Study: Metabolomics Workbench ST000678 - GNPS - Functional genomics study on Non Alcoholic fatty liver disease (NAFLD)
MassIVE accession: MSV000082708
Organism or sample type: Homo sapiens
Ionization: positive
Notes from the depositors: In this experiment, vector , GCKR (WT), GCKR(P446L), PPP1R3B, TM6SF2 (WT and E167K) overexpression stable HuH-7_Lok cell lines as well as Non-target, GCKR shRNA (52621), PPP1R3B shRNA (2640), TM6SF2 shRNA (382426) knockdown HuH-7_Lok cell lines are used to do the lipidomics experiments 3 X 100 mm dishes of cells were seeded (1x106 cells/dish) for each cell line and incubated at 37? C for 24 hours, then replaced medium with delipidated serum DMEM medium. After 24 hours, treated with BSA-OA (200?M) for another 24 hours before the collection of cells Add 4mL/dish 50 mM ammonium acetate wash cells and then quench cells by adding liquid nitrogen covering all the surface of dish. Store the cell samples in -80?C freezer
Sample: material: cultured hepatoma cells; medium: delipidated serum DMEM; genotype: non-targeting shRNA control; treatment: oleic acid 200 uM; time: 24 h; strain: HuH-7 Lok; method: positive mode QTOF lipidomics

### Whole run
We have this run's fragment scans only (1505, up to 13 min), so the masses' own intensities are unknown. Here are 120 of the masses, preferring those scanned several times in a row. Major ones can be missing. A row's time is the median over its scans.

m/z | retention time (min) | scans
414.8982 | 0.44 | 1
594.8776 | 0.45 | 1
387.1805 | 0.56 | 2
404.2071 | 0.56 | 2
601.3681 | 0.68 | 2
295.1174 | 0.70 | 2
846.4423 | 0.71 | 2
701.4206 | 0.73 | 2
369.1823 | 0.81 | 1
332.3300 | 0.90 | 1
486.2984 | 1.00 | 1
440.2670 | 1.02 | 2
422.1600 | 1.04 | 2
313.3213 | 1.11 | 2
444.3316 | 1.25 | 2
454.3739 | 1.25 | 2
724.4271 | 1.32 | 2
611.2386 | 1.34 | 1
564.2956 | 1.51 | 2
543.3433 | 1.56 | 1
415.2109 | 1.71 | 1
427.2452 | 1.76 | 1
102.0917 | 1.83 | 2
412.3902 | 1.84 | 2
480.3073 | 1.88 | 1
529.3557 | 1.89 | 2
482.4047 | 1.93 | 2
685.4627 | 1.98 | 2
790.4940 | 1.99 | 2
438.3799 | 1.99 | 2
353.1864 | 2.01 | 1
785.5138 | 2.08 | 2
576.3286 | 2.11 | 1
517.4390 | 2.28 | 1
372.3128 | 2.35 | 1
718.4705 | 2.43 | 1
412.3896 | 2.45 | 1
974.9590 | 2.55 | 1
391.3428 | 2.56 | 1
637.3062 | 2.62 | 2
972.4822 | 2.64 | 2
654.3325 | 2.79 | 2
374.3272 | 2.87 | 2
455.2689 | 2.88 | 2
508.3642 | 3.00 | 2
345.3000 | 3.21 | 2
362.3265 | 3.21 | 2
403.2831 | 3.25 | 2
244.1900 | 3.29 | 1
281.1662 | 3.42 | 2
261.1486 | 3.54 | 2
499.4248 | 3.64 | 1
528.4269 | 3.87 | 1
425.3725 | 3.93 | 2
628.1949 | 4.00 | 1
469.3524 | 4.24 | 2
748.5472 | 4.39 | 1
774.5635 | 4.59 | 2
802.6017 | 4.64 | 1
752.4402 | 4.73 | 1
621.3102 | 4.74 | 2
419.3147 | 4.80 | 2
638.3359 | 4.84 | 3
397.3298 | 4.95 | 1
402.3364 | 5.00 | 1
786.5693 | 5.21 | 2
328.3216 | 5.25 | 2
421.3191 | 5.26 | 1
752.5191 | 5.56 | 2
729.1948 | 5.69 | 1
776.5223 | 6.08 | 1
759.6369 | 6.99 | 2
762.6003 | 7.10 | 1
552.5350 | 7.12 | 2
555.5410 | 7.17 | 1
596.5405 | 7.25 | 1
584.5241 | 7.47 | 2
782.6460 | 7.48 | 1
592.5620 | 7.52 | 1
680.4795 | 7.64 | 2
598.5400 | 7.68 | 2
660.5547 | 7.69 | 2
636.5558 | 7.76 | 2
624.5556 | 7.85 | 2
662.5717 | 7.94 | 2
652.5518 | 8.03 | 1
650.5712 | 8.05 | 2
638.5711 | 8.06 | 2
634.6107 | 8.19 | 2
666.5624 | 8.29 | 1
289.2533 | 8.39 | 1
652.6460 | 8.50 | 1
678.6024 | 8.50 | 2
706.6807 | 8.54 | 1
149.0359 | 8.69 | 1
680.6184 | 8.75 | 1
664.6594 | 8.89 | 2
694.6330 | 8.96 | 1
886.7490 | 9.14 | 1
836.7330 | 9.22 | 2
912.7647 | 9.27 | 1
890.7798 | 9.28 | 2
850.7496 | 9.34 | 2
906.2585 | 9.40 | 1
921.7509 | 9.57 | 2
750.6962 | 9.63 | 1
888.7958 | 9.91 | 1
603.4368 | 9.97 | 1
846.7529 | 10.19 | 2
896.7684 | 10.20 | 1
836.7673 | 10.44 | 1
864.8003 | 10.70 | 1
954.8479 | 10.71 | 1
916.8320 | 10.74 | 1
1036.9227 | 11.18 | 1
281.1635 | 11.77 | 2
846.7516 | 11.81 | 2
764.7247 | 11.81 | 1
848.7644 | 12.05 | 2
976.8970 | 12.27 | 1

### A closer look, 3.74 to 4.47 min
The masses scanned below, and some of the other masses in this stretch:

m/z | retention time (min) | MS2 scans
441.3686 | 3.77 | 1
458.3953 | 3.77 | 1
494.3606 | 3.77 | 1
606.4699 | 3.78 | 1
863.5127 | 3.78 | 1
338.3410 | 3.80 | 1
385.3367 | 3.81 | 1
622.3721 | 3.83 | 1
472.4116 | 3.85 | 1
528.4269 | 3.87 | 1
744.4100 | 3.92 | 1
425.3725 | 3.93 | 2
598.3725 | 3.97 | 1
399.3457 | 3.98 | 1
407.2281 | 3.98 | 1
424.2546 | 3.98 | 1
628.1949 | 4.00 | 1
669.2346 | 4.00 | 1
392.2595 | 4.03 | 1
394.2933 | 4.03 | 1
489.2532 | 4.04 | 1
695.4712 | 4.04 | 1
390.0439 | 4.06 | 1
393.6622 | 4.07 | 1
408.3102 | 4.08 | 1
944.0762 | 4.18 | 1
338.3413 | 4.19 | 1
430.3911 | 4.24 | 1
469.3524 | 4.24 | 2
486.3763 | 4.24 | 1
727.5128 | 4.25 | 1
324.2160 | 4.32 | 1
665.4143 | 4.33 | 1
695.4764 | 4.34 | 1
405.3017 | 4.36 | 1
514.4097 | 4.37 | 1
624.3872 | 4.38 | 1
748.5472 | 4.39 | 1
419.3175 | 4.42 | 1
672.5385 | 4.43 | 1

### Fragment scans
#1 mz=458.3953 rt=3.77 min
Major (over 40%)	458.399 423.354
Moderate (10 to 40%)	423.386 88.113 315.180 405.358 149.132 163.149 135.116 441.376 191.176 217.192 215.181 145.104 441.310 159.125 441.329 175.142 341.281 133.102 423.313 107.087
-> The ion is C30H52NO2+. This scan alone may not settle the call.

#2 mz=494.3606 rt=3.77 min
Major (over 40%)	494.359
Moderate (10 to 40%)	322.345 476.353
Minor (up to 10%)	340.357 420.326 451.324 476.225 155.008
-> Lipid LPE O-20:1 (C25H52NO6P, [M+H]+); chains and positions are not fixed.
Annotated peaks:
494.359 = precursor
476.353 = C25H51NO5P+ (H2O lost)
420.326 = C22H47NO4P+ (C3H6O2 lost)
340.357 = C22H46NO+
322.345 = C22H44N+

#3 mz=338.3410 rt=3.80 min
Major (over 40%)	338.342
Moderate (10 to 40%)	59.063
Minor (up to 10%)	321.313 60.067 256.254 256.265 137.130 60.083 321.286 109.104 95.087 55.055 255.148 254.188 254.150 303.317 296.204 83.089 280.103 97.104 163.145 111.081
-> Tentative composition C22H44NO+.

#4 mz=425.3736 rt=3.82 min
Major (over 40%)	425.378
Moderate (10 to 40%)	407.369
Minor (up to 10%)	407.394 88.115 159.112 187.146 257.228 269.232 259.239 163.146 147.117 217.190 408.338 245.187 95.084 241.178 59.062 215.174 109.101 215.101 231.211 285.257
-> Low-mass fragments fit 147.117 C11H15+, 109.101 C8H13+. No confident formula. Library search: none.

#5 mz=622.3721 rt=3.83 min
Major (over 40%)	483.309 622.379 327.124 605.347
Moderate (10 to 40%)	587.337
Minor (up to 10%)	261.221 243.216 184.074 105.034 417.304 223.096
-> Tentative composition C37H52NO7+.
Possible structures for C37H48O7 [M+NH4]+ (probability):
CC1(C(=O)O)CCC2(C)CCC3(C)C(=CC(=O)C4C5(C)CCC(OC(=O)c6ccccc6)C(C)(C(=O)O)C5CCC43C)C2C1, p=0.08
CC12CCC(C)(C(=O)O)C(OC(=O)c3ccccc3)C1C1=CC(=O)C3C4(C)CCCC(C)(C(=O)O)C4CCC3(C)C1(C)CC2, p=0.03
not listed, p=0.89
Annotated peaks:
622.379 = precursor
605.347 = C37H49O7+ (NH3 lost)
587.337 = C37H47O6+ (H2O + NH3 lost)
483.309 = C30H43O5+
327.124 = C19H19O5+
261.221 = C18H29O+
105.034 = C7H5O+

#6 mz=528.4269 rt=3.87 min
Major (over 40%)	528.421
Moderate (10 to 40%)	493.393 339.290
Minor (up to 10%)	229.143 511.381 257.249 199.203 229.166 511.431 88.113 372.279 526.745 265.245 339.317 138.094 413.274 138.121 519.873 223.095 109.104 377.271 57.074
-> Losses from the precursor: H2O + NH3 to 493.393. Low-mass fragments fit 88.113 C5H14N+. No confident formula. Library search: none.

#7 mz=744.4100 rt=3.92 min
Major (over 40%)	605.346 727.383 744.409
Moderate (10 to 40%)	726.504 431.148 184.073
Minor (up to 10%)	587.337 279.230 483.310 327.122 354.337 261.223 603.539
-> Losses from the precursor: NH3 to 727.383. Ranked ion formulas (unconfirmed): C44H58NO9+ 0.44. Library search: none.

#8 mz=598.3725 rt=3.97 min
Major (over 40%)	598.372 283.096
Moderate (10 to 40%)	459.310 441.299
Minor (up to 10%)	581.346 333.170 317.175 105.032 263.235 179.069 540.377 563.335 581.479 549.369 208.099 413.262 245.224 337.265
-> Tentative composition C35H52NO7+.
Annotated peaks:
598.372 = precursor
581.346 = C35H49O7+ (NH3 lost)
563.335 = C35H47O6+ (H2O + NH3 lost)
459.310 = C28H43O5+
441.299 = C28H41O4+
333.170 = C19H25O5+
317.175 = C19H25O4+
283.096 = C17H15O4+
105.032 = C7H5O+

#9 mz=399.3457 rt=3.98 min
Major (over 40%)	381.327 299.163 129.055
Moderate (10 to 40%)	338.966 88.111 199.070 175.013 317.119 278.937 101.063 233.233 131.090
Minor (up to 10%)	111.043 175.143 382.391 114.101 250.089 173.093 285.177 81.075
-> Tentative composition C24H47O4+. Another ion of the same compound would help confirm this.

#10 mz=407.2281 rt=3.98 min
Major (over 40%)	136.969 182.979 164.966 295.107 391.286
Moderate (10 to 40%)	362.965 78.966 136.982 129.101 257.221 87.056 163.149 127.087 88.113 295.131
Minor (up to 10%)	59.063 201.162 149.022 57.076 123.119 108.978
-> Low-mass fragments fit 163.149 C12H19+, 127.087 C6H11N2O+, 88.113 C5H14N+, 87.056 C3H7N2O+. No confident formula. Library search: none.

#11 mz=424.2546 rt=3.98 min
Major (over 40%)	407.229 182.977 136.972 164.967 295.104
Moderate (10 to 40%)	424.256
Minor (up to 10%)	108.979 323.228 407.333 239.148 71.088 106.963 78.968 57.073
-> Ion C20H42NO4S2+, likely [M+NH4]+ of C20H38O4S2; structure open.
Possible structures for C20H38O4S2 [M+NH4]+ (probability):
CCCCC(CC)COC(=O)CSSCC(=O)OCC(CC)CCCC, p=0.29
CC(C)CCCCCOC(=O)CSSCC(=O)OCCCCCC(C)C, p=0.14
octyl 2-[(2-octoxy-2-oxoethyl)disulfanyl]acetate, CCCCCCCCOC(=O)CSSCC(=O)OCCCCCCCC, p=0.07
CCCCC(C)CCOC(=O)CSSCC(=O)OCCC(C)CCCC, p=0.04
CC(C)CCC(C)COC(=O)CSSCC(=O)OCC(C)CCC(C)C, p=0.03
not listed, p=0.43
Annotated peaks:
424.256 = precursor
407.229 = C20H39O4S2+ (NH3 lost)
295.104 = C12H23O4S2+
164.967 = C4H5O3S2+
136.972 = C3H5O2S2+
108.979 = C2H5OS2+

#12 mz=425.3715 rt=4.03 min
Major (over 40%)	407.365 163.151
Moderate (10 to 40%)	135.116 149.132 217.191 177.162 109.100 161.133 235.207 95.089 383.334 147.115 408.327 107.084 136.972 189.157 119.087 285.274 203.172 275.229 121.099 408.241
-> Low-mass fragments fit 161.133 C12H17+, 149.132 C11H17+, 119.087 C9H11+. No confident formula. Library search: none.

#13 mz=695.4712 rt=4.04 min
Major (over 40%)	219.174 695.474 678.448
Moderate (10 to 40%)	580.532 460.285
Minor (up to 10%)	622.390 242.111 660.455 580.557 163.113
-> Tentative composition C40H63N4O6+.
Annotated peaks:
695.474 = precursor
678.448 = C40H60N3O6+ (NH3 lost)
460.285 = C30H38NO3+
219.174 = C15H23O+

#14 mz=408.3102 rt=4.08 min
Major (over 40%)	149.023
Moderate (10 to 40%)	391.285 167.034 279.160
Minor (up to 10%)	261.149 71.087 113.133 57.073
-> Ion C24H42NO4+, likely [M+NH4]+ of C24H38O4; structure open. Class: Benzene and substituted derivatives.
Annotated peaks:
391.285 = C24H39O4+ (NH3 lost)
279.160 = C16H23O4+
167.034 = C8H7O4+
149.023 = C8H5O3+
113.133 = C8H17+

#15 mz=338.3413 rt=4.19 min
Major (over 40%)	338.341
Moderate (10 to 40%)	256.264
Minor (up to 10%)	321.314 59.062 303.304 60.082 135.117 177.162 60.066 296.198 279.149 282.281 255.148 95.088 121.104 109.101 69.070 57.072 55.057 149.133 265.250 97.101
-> Tentatively the lipid FA 22:1 amide (C22H43NO, [M+H]+).
Annotated peaks:
338.341 = precursor
321.314 = C22H41O+ (NH3 lost)
303.304 = C22H39+ (H2O + NH3 lost)
282.281 = C18H36NO+ (C4H8 lost)
256.264 = C16H34NO+ (C6H10 lost)
149.133 = C11H17+
135.117 = C10H15+
109.101 = C8H13+
97.101 = C7H13+
69.070 = C5H9+

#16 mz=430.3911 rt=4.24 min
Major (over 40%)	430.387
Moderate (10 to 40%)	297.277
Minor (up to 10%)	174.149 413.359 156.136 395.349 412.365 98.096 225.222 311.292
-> The ion is C25H52NO4+. Class: Fatty Acyls.
Annotated peaks:
430.387 = precursor
297.277 = C19H37O2+
174.149 = C9H20NO2+
98.096 = C6H12N+

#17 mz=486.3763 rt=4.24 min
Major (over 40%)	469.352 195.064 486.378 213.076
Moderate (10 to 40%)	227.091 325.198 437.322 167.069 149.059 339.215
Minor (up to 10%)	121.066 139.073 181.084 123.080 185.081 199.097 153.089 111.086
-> Losses from the precursor: NH3 to 469.352. No confident formula. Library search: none.

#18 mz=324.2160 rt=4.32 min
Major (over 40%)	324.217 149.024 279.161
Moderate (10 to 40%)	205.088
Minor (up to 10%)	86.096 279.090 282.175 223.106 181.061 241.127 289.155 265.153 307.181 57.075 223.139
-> Tentative composition C18H30NO4+. This scan alone may not settle the call.

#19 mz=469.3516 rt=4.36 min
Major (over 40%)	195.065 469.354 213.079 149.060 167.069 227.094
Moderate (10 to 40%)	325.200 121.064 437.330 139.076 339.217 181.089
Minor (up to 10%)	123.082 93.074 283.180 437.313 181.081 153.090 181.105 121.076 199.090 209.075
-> Low-mass fragments fit 139.076 C8H11O2+, 123.082 C8H11O+. No confident formula. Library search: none.

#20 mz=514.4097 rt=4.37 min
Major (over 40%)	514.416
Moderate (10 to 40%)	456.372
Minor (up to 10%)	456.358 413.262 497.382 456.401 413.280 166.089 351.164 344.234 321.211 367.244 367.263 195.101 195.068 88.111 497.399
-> Losses from the precursor: NH3 to 497.382. Low-mass fragments fit 88.111 C5H14N+. No confident formula. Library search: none.

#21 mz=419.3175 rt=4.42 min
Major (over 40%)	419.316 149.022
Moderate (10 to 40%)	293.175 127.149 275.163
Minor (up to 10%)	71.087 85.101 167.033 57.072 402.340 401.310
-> [M+H]+ of C26H42O4; probably Diisononyl phthalate, CC(C)CCCCCCOC(=O)c1ccccc1C(=O)OCCCCCCC(C)C or a near isomer. Class: Benzene and substituted derivatives.
Annotated peaks:
419.316 = precursor
293.175 = C17H25O4+
275.163 = C17H23O3+
167.033 = C8H7O4+
149.022 = C8H5O3+
127.149 = C9H19+
85.101 = C6H13+
71.087 = C5H11+

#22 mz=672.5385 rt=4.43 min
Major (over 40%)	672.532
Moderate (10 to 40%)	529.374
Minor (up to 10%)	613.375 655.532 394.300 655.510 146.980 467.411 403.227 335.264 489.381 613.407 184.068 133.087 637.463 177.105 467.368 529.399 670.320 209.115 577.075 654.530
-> Low-mass fragments fit 133.087 C6H13O3+. Possible markers: 133.087 (polyethylene glycol unit). No confident formula. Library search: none.

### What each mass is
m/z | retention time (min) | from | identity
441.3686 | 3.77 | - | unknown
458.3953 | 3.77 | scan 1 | probably C30H52NO2+
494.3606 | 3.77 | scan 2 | LPE O-20:1, C25H52NO6P [M+H]+
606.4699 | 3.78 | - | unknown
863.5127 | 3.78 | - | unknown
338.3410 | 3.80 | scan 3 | tentatively C22H44NO+
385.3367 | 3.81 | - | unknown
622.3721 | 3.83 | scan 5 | tentatively C37H52NO7+
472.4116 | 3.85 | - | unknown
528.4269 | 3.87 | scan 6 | unknown
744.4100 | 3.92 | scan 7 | unknown
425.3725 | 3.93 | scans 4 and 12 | unknown
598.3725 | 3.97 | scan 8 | tentatively C35H52NO7+
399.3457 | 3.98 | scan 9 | tentatively C24H47O4+
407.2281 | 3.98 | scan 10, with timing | probably [M+H]+ of the molecule that gives 424.2546 (C20H38O4S2)
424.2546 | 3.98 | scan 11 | probably C20H38O4S2 [M+NH4]+
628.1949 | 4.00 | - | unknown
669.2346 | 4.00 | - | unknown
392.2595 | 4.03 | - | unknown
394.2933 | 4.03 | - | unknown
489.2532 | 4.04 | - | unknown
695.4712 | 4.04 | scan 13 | tentatively C40H63N4O6+
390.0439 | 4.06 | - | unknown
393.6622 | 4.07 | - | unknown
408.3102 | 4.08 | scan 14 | probably C24H38O4 [M+NH4]+
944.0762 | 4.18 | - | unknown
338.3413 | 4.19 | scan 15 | tentatively FA 22:1 amide, C22H43NO [M+H]+, usually a lab contaminant
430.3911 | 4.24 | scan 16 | C25H52NO4+
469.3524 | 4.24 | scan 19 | unknown
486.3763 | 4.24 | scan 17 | unknown
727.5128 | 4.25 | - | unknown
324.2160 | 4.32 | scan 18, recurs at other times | tentatively C18H30NO4+ (perhaps background, or a peak's tail)
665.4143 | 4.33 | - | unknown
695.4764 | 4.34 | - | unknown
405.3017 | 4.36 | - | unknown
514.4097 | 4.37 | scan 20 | unknown
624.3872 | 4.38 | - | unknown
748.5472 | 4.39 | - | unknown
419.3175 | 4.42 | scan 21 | likely Diisononyl phthalate or an isomer, C26H42O4 [M+H]+, usually a lab contaminant
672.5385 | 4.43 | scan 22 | unknown

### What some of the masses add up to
- At 3.98 min, 2 masses probably come from one molecule, C20H38O4S2: 424.2546 [M+NH4]+ and 407.2281 [M+H]+.